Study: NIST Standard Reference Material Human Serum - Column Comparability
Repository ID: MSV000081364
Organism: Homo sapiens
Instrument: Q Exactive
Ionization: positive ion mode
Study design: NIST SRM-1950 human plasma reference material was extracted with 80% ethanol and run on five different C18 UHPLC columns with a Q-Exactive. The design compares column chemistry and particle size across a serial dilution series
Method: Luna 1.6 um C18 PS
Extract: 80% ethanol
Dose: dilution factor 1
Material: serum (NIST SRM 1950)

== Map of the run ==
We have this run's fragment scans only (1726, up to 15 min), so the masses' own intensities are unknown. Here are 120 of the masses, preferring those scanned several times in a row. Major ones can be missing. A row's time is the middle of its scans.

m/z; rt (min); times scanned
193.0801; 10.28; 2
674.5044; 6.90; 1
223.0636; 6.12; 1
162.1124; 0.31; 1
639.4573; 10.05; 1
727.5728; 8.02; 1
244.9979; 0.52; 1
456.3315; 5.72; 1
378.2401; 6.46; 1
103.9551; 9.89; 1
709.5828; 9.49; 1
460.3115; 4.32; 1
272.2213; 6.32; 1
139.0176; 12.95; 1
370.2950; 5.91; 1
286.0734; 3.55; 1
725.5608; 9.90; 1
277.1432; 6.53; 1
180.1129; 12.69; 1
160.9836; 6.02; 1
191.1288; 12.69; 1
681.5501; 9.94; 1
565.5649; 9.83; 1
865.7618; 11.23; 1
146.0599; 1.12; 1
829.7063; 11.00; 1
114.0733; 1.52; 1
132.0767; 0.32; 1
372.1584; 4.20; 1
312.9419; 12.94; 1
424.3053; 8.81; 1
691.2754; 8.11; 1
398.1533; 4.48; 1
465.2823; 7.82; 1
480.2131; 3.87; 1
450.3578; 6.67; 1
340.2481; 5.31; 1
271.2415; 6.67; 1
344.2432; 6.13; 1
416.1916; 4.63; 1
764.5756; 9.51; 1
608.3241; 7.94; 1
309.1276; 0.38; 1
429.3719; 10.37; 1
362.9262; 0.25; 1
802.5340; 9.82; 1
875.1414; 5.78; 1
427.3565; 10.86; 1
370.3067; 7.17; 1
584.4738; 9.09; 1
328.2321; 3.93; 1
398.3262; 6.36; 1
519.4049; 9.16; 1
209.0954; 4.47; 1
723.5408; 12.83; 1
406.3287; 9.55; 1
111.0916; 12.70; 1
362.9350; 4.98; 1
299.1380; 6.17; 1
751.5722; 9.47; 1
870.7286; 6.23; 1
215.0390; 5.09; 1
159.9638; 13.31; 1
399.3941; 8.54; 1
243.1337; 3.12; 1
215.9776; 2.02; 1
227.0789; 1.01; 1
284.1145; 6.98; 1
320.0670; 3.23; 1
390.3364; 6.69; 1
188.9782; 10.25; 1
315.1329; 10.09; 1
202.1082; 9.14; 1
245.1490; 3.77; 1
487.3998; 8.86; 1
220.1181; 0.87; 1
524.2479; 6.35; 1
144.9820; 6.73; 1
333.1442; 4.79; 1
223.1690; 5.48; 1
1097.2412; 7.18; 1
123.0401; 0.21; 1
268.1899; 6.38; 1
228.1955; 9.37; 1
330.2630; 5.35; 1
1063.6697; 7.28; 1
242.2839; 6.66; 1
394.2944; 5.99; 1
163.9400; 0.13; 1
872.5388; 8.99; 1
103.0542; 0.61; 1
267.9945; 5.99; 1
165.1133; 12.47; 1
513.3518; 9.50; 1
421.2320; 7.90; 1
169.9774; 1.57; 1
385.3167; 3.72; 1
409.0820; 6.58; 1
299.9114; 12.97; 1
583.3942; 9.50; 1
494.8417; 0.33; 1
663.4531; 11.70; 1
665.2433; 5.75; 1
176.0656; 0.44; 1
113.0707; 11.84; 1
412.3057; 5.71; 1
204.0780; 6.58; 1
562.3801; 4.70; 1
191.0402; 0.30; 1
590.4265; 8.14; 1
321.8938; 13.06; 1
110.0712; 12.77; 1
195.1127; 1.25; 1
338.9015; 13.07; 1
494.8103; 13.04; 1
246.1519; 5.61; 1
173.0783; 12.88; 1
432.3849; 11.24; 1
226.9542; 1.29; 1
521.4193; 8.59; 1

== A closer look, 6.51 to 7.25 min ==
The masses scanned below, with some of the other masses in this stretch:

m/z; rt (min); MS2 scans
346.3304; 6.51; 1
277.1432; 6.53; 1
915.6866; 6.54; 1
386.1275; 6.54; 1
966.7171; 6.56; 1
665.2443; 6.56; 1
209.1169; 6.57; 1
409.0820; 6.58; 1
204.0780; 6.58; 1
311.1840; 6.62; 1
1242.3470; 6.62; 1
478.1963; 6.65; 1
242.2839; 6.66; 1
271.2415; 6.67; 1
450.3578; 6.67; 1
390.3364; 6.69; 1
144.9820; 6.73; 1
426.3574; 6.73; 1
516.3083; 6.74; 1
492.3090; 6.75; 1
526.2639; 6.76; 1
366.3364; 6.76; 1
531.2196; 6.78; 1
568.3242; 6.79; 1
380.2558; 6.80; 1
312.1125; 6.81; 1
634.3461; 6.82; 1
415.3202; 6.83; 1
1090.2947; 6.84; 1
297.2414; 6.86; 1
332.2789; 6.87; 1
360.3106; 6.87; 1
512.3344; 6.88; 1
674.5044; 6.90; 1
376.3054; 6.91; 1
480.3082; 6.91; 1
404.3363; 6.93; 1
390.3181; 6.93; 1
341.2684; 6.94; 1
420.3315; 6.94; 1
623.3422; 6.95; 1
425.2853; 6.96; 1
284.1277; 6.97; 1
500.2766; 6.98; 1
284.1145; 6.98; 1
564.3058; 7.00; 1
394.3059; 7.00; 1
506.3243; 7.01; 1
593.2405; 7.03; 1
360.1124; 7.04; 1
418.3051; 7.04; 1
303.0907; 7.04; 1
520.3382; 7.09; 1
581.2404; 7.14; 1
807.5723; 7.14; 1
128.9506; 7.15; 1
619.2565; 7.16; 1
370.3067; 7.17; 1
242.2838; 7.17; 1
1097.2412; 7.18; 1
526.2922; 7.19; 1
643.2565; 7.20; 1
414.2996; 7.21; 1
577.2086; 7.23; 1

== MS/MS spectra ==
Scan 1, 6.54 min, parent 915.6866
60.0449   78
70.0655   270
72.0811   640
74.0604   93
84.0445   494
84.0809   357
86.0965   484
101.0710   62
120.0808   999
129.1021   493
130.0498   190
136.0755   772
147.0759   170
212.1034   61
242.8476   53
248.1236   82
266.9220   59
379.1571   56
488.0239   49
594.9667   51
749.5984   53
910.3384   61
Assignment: Likely the lipid CAR 18:1;O2 (C25H47NO6, [2M+H]+). This ion alone may not settle the call. Confidence 0.71.
Assigned peaks:
60.0449 C2H6NO+
70.0655 C4H8N+
72.0811 C4H10N+
74.0604 C3H8NO+
84.0445 C4H6NO+
84.0809 C5H10N+
86.0965 C5H12N+
101.0710 C4H9N2O+
120.0808 C8H10N+
129.1021 C6H13N2O+
130.0498 C5H8NO3+
136.0755 C8H10NO+
147.0759 C5H11N2O3+
379.1571 C11H27N2O12+

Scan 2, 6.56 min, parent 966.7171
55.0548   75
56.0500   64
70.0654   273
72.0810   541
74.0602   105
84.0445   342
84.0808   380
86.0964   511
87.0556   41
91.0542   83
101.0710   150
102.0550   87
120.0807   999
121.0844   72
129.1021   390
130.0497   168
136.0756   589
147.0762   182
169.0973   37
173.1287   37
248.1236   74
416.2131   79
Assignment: Low-mass fragments fit 147.0762 C5H11N2O3+, 136.0756 C8H10NO+, 130.0497 C5H8NO3+, 129.1021 C6H13N2O+, 120.0807 C8H10N+, 102.0550 C4H8NO2+, 101.0710 C4H9N2O+, 91.0542 C7H7+, 86.0964 C5H12N+, 84.0808 C5H10N+, 84.0445 C4H6NO+, 74.0602 C3H8NO+, 72.0810 C4H10N+, 70.0654 C4H8N+, 56.0500 C3H6N+, 55.0548 C4H7+. No confident formula. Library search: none.

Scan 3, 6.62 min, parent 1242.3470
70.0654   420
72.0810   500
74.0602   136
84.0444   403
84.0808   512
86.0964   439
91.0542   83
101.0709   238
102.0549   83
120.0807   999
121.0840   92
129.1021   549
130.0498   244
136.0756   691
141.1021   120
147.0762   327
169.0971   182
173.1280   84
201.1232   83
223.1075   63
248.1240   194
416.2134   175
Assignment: Low-mass fragments fit 169.0971 C8H13N2O2+, 147.0762 C5H11N2O3+, 141.1021 C7H13N2O+, 136.0756 C8H10NO+, 130.0498 C5H8NO3+, 129.1021 C6H13N2O+, 120.0807 C8H10N+, 102.0549 C4H8NO2+, 101.0709 C4H9N2O+, 91.0542 C7H7+, 86.0964 C5H12N+, 84.0808 C5H10N+, 84.0444 C4H6NO+, 74.0602 C3H8NO+, 72.0810 C4H10N+, 70.0654 C4H8N+. No confident formula. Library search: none.

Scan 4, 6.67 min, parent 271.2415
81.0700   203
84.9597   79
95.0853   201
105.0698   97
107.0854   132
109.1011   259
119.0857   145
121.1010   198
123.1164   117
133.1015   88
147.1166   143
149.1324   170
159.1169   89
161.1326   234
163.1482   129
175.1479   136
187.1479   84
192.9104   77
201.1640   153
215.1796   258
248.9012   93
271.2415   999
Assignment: Ion formula C20H31+; adduct and structure open. Confidence 1.00.
Assigned peaks:
81.0700 C6H9+
95.0853 C7H11+
105.0698 C8H9+
107.0854 C8H11+
109.1011 C8H13+
119.0857 C9H11+
121.1010 C9H13+
123.1164 C9H15+
133.1015 C10H13+
147.1166 C11H15+
149.1324 C11H17+
159.1169 C12H15+
161.1326 C12H17+
163.1482 C12H19+
175.1479 C13H19+ loss of C7H12
187.1479 C14H19+ loss of C6H12
201.1640 C15H21+ loss of C5H10
215.1796 C16H23+ loss of C4H8
271.2415 C20H31+ precursor

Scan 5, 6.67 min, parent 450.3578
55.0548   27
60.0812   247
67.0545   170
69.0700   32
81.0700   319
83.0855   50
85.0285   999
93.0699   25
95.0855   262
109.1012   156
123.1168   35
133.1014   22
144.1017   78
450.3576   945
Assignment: CAR 20:3, C27H47NO4, [M+H]+; acylcarnitine by its class-specific fragments. Double-bond position and branching are not determined.
Assigned peaks:
60.0812 C3H10N+
67.0545 C5H7+
81.0700 C6H9+
83.0855 C6H11+
85.0285 C4H5O2+
95.0855 C7H11+
109.1012 C8H13+
144.1017 C7H14NO2+
450.3576 C27H48NO4+ precursor

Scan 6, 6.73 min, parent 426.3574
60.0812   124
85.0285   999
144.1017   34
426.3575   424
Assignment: Ion formula C25H48NO4+; adduct and structure open. Confidence 1.00. Likely class: Fatty Acyls.
Assigned peaks:
60.0812 C3H10N+
85.0285 C4H5O2+
426.3575 C25H48NO4+ precursor

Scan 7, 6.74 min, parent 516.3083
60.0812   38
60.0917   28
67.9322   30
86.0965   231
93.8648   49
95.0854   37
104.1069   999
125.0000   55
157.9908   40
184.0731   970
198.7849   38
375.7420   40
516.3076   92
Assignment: LPC 18:4, C26H46NO7P, [M+H]+; lysophosphatidylcholine by its class-specific fragments.
Assigned peaks:
86.0965 C5H12N+
104.1069 C5H14NO+
125.0000 C2H6O4P+
184.0731 C5H15NO4P+
516.3076 C26H47NO7P+ precursor

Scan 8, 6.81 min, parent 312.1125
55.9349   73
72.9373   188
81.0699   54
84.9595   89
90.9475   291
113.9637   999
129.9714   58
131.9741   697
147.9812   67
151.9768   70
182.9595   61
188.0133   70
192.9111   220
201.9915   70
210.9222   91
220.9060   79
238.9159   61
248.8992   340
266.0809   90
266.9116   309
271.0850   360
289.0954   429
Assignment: Reads as iron adduct ion (FeC13H24N2O3+). Confidence 0.83.

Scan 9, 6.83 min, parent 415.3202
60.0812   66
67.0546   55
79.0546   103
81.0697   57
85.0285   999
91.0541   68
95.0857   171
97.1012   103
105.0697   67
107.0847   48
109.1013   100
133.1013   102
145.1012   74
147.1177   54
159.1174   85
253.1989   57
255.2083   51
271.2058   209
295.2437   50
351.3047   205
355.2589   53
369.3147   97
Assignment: Ion formula C27H43O3+; adduct and structure open. Confidence 0.98.
Assigned peaks:
67.0546 C5H7+
79.0546 C6H7+
81.0697 C6H9+
85.0285 C4H5O2+
91.0541 C7H7+
95.0857 C7H11+
97.1012 C7H13+
105.0697 C8H9+
107.0847 C8H11+
109.1013 C8H13+
133.1013 C10H13+
145.1012 C11H13+
147.1177 C11H15+
159.1174 C12H15+
271.2058 C19H27O+
351.3047 C26H39+ loss of CH2O2 + H2O
369.3147 C26H41O+ loss of CH2O2

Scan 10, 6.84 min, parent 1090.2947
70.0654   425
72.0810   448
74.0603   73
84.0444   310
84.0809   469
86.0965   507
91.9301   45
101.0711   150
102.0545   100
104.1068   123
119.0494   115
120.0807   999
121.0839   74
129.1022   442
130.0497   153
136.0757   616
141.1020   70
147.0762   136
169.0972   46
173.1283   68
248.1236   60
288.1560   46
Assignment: Low-mass fragments fit 173.1283 C8H17N2O2+, 147.0762 C5H11N2O3+, 141.1020 C7H13N2O+, 136.0757 C8H10NO+, 130.0497 C5H8NO3+, 129.1022 C6H13N2O+, 120.0807 C8H10N+, 104.1068 C5H14NO+, 102.0545 C4H8NO2+, 101.0711 C4H9N2O+, 86.0965 C5H12N+, 84.0809 C5H10N+, 84.0444 C4H6NO+, 74.0603 C3H8NO+, 72.0810 C4H10N+, 70.0654 C4H8N+. No confident formula. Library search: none.

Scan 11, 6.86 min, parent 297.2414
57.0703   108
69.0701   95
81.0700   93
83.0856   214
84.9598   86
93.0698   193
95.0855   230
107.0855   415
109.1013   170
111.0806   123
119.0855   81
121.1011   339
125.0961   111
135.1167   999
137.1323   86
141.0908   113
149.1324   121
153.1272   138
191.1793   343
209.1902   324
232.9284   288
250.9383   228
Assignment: Tentative composition C18H33O3+. Confidence 0.65.
Assigned peaks:
57.0703 C4H9+
69.0701 C5H9+
81.0700 C6H9+
83.0856 C6H11+
93.0698 C7H9+
95.0855 C7H11+
107.0855 C8H11+
109.1013 C8H13+
111.0806 C7H11O+
119.0855 C9H11+
121.1011 C9H13+
125.0961 C8H13O+
135.1167 C10H15+
137.1323 C10H17+
141.0908 C8H13O2+
149.1324 C11H17+
153.1272 C10H17O+
191.1793 C14H23+
209.1902 C14H25O+ loss of C4H8O2

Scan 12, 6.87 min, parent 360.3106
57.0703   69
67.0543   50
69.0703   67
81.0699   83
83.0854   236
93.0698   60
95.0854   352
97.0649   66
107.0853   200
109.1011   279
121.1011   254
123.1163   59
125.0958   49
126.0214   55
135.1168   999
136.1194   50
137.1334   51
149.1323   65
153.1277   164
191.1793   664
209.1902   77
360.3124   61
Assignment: Tentative composition C20H42NO4+. Confidence 0.58.
Ranked candidates for C20H38O4 [M+NH4]+:
0.06 3-hexanoyloxytetradecanoic acid, CCCCCCCCCCCC(CC(=O)O)OC(=O)CCCCC
0.04 8-hexanoyloxytetradecanoic acid, CCCCCCC(CCCCCCC(=O)O)OC(=O)CCCCC
0.90 other
Assigned peaks:
57.0703 C4H9+
67.0543 C5H7+
69.0703 C5H9+
81.0699 C6H9+
83.0854 C6H11+
93.0698 C7H9+
95.0854 C7H11+
97.0649 C6H9O+
107.0853 C8H11+
109.1011 C8H13+
121.1011 C9H13+
123.1163 C9H15+
125.0958 C8H13O+
135.1168 C10H15+
137.1334 C10H17+
149.1323 C11H17+
153.1277 C10H17O+
191.1793 C14H23+
360.3124 C20H42NO4+ precursor

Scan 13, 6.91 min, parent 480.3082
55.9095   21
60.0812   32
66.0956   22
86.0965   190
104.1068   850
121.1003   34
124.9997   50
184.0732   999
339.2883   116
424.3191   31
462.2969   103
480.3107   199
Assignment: Ion formula C23H47NO7P+; adduct and structure open. Confidence 1.00. Likely class: Glycerophospholipids.
Assigned peaks:
86.0965 C5H12N+
104.1068 C5H14NO+
124.9997 C2H6O4P+
184.0732 C5H15NO4P+
339.2883 C21H39O3+
462.2969 C23H45NO6P+ loss of H2O
480.3107 C23H47NO7P+ precursor

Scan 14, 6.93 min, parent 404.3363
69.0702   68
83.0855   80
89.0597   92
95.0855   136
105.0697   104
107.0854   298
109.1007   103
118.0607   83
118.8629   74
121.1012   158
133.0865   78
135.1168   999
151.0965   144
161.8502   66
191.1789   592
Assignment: Tentative composition C22H46NO5+. This ion alone may not settle the call. Confidence 0.52.
Assigned peaks:
69.0702 C5H9+
83.0855 C6H11+
95.0855 C7H11+
105.0697 C8H9+
107.0854 C8H11+
109.1007 C8H13+
121.1012 C9H13+
135.1168 C10H15+
151.0965 C6H15O4+
191.1789 C14H23+

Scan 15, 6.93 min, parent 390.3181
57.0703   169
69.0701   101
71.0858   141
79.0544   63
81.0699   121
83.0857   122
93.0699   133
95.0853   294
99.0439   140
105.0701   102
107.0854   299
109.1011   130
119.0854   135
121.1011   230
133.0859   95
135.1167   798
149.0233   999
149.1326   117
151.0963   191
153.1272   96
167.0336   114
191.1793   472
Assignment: Low-mass fragments fit 153.1272 C10H17O+, 149.1326 C11H17+, 135.1167 C10H15+, 133.0859 C6H13O3+, 121.1011 C9H13+, 119.0854 C9H11+, 109.1011 C8H13+, 107.0854 C8H11+, 105.0701 C8H9+, 99.0439 C5H7O2+, 95.0853 C7H11+, 93.0699 C7H9+, 83.0857 C6H11+, 81.0699 C6H9+, 79.0544 C6H7+, 71.0858 C5H11+, 69.0701 C5H9+, 57.0703 C4H9+. No confident formula. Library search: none.

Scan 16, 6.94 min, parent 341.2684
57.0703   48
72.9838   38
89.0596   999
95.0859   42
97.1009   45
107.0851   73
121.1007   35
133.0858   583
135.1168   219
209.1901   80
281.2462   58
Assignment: Likely formula C20H36O4 ([M+H]+, ion C20H37O4+). Confidence 0.76.
Assigned peaks:
57.0703 C4H9+
95.0859 C7H11+
97.1009 C7H13+
107.0851 C8H11+
135.1168 C10H15+
209.1901 C14H25O+
281.2462 C18H33O2+ loss of C2H4O2

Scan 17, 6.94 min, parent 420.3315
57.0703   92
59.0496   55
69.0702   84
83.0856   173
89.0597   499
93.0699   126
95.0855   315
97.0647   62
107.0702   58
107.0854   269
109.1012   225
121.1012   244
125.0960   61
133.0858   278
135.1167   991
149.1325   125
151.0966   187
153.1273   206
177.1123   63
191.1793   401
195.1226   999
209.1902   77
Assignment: Likely formula C22H42O6 ([M+NH4]+, ion C22H46NO6+). Confidence 0.91.
Assigned peaks:
57.0703 C4H9+
59.0496 C3H7O+
69.0702 C5H9+
83.0856 C6H11+
93.0699 C7H9+
95.0855 C7H11+
97.0647 C6H9O+
107.0702 C4H11O3+
107.0854 C8H11+
109.1012 C8H13+
121.1012 C9H13+
125.0960 C8H13O+
135.1167 C10H15+
149.1325 C11H17+
151.0966 C6H15O4+
153.1273 C10H17O+
191.1793 C14H23+
195.1226 C8H19O5+
209.1902 C14H25O+

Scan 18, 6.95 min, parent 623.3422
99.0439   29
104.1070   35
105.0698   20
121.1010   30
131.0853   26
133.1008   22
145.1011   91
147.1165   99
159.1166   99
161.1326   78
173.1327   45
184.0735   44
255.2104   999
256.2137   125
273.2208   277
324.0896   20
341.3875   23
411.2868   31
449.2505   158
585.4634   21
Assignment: Likely formula C33H50O11 ([M+H]+, ion C33H51O11+). Confidence 0.94.
Ranked candidates for C33H50O11 [M+H]+:
0.14 CC1C2C(CC3C4CCC5CC(OC6OC(C(=O)O)C(O)C(O)C6O)CCC5(C)C4CCC32C)OC12CCC(C(=O)O)CO2 (in silico)
0.86 other
Assigned peaks:
145.1011 C11H13+
147.1165 C11H15+
159.1166 C12H15+
161.1326 C12H17+
173.1327 C13H17+
255.2104 C19H27+
273.2208 C19H29O+

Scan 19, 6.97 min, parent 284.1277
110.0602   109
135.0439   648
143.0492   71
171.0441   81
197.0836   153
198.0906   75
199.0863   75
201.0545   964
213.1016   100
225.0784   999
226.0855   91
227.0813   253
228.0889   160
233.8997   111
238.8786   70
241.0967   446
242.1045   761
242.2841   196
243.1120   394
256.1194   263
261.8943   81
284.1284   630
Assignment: Likely formula C17H17NO3 ([M+H]+, ion C17H18NO3+). Confidence 0.94.
Ranked candidates for C17H17NO3 [M+H]+:
0.14 O=C(C=CC=Cc1ccc2c(c1)OCO2)N1C=CCCC1 (in silico)
0.86 other
Assigned peaks:
110.0602 C6H8NO+
135.0439 C8H7O2+
143.0492 C10H7O+
171.0441 C11H7O2+
197.0836 C13H11NO+•
198.0906 C13H12NO+ loss of C4H6O2
201.0545 C12H9O3+ loss of C5H9N
225.0784 C14H11NO2+•
226.0855 C14H12NO2+ loss of C3H6O
284.1284 C17H18NO3+ precursor

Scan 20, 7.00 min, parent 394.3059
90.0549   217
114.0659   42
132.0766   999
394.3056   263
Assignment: Likely formula C22H39N3O3 ([M+H]+, ion C22H40N3O3+). Confidence 0.96.
Assigned peaks:
90.0549 C3H8NO2+
114.0659 C4H8N3O+
132.0766 C4H10N3O2+
394.3056 C22H40N3O3+ precursor

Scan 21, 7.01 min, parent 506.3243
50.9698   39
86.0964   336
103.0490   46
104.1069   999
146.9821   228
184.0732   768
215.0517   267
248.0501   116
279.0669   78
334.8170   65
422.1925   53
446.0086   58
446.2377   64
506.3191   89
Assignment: Likely formula C25H48NO7P ([M+H]+, ion C25H49NO7P+). Confidence 0.94.
Assigned peaks:
86.0964 C5H12N+
104.1069 C5H14NO+
184.0732 C5H15NO4P+
506.3191 C25H49NO7P+ precursor

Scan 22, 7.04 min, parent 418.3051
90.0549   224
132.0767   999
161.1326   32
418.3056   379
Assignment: Low-mass fragments fit 90.0549 C3H8NO2+. Tentative formulas, best first: C24H40N3O3+ 0.48. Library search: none.

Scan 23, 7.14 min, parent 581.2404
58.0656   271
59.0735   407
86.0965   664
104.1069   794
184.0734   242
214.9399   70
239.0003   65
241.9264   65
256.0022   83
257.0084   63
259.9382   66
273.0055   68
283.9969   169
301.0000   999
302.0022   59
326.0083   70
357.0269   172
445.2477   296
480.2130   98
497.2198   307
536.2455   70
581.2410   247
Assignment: Low-mass fragments fit 104.1069 C5H14NO+, 86.0965 C5H12N+, 58.0656 C3H8N+. No confident formula. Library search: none.

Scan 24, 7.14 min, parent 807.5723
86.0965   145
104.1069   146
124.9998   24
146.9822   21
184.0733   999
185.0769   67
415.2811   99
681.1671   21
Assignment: Low-mass fragments fit 104.1069 C5H14NO+, 86.0965 C5H12N+. No confident formula. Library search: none.

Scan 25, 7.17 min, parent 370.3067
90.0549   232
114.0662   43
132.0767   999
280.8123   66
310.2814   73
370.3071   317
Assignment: Likely formula C20H39N3O3 ([M+H]+, ion C20H40N3O3+). Confidence 0.97.
Assigned peaks:
90.0549 C3H8NO2+
114.0662 C4H8N3O+
132.0767 C4H10N3O2+
370.3071 C20H40N3O3+ precursor

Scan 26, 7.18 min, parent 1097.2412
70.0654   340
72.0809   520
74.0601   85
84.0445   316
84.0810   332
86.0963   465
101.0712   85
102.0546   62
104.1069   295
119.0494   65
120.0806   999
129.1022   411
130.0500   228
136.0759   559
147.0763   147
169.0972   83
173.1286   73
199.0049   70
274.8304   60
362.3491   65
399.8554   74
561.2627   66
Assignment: Low-mass fragments fit 173.1286 C8H17N2O2+, 169.0972 C8H13N2O2+, 147.0763 C5H11N2O3+, 136.0759 C8H10NO+, 130.0500 C5H8NO3+, 129.1022 C6H13N2O+, 120.0806 C8H10N+, 104.1069 C5H14NO+, 102.0546 C4H8NO2+, 101.0712 C4H9N2O+, 86.0963 C5H12N+, 84.0810 C5H10N+, 84.0445 C4H6NO+, 74.0601 C3H8NO+, 72.0809 C4H10N+, 70.0654 C4H8N+. No confident formula. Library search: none.

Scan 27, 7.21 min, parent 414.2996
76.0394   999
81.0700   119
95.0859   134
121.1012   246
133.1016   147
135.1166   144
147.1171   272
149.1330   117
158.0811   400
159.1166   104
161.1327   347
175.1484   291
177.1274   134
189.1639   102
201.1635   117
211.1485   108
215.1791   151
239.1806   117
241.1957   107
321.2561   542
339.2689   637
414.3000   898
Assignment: Glycoursodeoxycholic acid, C26H43NO5, [M+H-2H2O]+, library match (level 2). SMILES CC(CCC(=O)NCC(=O)O)C1CCC2C3C(O)CC4CC(O)CCC4(C)C3CCC12C.
Assigned peaks:
76.0394 C2H6NO2+
81.0700 C6H9+
95.0859 C7H11+
121.1012 C9H13+
133.1016 C10H13+
135.1166 C10H15+
147.1171 C11H15+
149.1330 C11H17+
158.0811 C7H12NO3+ from *C(C)CCC(=O)NCC(=O)O
159.1166 C12H15+
161.1327 C12H17+
175.1484 C13H19+
177.1274 C12H17O+
189.1639 C14H21+
201.1635 C15H21+
211.1485 C16H19+
215.1791 C16H23+
241.1957 C18H25+
339.2689 C24H35O+ loss of C2H5NO2
414.3000 C26H40NO3+ precursor

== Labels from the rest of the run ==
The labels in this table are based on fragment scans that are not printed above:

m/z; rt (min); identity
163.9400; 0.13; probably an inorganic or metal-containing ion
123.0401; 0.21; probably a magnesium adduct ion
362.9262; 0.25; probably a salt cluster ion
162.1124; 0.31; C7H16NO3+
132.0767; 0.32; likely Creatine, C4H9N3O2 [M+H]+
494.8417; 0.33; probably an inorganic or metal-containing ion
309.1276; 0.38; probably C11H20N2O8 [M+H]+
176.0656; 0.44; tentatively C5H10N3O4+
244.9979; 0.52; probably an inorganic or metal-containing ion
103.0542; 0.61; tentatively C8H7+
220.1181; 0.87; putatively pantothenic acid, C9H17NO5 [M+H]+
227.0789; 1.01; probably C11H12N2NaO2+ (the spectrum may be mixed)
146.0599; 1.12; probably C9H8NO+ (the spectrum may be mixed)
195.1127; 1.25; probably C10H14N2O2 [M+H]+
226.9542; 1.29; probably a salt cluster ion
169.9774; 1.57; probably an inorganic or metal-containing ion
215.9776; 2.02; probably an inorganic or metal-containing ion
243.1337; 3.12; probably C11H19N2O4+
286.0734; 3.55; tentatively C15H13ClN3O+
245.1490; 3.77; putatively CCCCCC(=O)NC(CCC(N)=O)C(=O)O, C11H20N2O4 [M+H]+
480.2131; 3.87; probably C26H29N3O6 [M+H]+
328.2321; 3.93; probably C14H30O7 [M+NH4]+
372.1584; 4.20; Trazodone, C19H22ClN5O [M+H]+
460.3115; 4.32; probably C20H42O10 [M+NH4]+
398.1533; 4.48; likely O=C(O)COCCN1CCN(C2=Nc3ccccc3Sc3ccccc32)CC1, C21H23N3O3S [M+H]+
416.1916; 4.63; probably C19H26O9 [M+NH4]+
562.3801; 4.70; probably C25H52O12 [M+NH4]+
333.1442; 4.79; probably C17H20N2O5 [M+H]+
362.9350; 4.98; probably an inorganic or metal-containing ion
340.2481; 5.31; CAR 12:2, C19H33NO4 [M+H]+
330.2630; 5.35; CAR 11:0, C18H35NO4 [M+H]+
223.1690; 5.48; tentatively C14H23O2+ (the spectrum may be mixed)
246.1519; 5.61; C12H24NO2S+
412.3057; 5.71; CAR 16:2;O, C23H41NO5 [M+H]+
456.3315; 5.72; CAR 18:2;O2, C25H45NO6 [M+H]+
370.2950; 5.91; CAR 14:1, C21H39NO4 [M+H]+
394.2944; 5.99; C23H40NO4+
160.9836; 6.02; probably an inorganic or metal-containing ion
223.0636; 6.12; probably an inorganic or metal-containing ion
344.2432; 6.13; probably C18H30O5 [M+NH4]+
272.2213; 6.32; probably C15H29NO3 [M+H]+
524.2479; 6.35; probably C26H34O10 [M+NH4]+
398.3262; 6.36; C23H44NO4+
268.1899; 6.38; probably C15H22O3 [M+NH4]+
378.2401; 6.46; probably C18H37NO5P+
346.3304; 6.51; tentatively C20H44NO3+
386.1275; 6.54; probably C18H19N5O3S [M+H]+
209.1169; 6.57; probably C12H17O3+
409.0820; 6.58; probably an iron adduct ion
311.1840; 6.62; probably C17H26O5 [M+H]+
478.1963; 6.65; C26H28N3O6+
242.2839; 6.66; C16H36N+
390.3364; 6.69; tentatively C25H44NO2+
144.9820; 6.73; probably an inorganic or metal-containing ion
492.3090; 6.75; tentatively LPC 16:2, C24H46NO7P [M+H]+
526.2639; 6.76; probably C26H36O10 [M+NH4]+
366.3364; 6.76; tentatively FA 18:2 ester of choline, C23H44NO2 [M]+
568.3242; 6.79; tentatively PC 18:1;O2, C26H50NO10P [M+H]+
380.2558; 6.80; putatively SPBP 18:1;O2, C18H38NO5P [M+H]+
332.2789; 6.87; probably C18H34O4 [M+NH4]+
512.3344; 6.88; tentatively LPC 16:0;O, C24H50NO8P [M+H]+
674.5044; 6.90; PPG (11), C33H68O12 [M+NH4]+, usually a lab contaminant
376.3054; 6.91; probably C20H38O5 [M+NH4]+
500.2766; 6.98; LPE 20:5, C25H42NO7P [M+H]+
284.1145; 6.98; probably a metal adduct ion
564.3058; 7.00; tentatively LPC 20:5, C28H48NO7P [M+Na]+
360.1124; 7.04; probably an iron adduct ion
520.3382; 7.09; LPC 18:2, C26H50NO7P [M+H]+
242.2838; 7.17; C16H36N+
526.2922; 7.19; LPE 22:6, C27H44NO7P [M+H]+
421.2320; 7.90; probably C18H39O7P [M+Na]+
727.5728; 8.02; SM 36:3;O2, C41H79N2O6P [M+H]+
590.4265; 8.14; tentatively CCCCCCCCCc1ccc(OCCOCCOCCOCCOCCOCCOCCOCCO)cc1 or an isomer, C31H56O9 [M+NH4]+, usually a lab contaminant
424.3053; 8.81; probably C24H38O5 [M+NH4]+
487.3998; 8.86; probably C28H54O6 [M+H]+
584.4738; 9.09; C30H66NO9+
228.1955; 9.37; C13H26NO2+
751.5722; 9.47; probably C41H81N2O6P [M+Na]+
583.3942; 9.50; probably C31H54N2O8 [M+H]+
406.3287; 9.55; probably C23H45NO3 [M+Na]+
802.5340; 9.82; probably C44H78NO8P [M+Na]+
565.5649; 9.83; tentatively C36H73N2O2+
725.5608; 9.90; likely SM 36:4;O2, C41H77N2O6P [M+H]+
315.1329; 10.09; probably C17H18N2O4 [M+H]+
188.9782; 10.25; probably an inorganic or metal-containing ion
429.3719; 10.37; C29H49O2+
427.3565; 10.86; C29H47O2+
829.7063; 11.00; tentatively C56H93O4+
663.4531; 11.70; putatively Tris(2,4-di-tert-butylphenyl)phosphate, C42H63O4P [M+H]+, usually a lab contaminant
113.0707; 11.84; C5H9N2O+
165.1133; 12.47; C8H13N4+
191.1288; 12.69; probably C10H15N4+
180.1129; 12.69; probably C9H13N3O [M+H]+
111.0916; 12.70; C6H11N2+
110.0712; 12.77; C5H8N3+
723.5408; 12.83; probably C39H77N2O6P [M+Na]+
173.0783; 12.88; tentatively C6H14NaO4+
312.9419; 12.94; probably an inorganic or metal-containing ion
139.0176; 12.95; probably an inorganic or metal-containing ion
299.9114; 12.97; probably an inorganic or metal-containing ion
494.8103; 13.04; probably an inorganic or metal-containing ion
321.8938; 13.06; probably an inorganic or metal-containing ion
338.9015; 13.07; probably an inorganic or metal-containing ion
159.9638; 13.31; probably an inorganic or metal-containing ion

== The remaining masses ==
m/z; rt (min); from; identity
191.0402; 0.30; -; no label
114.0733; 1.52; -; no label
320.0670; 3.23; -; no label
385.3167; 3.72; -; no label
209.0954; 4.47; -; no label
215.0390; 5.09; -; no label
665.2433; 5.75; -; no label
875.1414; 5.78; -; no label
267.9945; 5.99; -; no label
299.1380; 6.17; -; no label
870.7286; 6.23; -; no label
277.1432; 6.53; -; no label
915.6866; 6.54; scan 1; likely CAR 18:1;O2, C25H47NO6 [2M+H]+
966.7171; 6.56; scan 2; no label
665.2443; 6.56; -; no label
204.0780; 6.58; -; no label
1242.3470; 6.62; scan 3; no label
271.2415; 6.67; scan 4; C20H31+
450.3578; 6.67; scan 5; CAR 20:3, C27H47NO4 [M+H]+
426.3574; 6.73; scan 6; C25H48NO4+
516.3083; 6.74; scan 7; LPC 18:4, C26H46NO7P [M+H]+
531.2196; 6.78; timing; probably [M+Na]+ of the molecule that gives 526.2639 (C26H36O10)
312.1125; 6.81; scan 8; probably an iron adduct ion
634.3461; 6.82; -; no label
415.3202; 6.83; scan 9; C27H43O3+
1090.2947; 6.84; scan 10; no label
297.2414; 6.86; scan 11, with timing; probably [M+H-H2O]+ of the molecule that gives 332.2789 (C18H34O4)
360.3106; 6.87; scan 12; tentatively C20H42NO4+
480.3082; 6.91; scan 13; C23H47NO7P+
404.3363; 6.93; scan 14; tentatively C22H46NO5+
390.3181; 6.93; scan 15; no label
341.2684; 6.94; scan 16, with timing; probably [M+H-H2O]+ of the molecule that gives 376.3054 (C20H38O5)
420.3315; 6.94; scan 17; probably C22H42O6 [M+NH4]+
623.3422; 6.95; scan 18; probably C33H50O11 [M+H]+
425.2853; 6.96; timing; probably [M+Na]+ of the molecule that gives 420.3315 (C22H42O6)
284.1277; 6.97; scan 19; probably C17H17NO3 [M+H]+
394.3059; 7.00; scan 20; probably C22H39N3O3 [M+H]+
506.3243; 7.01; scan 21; probably C25H48NO7P [M+H]+
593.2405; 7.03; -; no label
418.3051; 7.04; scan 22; no label
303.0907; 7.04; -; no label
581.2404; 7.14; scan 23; no label
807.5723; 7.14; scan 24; no label
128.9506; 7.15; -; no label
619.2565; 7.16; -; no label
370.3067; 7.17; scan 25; probably C20H39N3O3 [M+H]+
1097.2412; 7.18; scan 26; no label
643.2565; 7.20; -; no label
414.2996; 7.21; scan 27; putatively Glycoursodeoxycholic acid, C26H43NO5 [M+H-2H2O]+
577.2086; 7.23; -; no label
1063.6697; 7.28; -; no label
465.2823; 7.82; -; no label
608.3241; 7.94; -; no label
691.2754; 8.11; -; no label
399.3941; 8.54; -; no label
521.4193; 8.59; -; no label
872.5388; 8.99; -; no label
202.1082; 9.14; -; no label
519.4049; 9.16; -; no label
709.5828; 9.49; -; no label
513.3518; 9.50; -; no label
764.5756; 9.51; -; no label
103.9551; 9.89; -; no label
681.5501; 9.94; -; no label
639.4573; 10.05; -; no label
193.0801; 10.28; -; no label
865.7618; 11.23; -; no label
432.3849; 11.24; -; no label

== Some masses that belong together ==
- At 6.76 min, 2 masses probably come from one molecule, C26H36O10: 526.2639 [M+NH4]+ and 531.2196 [M+Na]+.
- At 6.87 min, 2 masses probably come from one molecule, C18H34O4: 332.2789 [M+NH4]+ and 297.2414 [M+H-H2O]+.
- At 6.91 min, 2 masses probably come from one molecule, C20H38O5: 376.3054 [M+NH4]+ and 341.2684 [M+H-H2O]+.
- At 6.94 min, 2 masses probably come from one molecule, C22H42O6: 420.3315 [M+NH4]+ and 425.2853 [M+Na]+.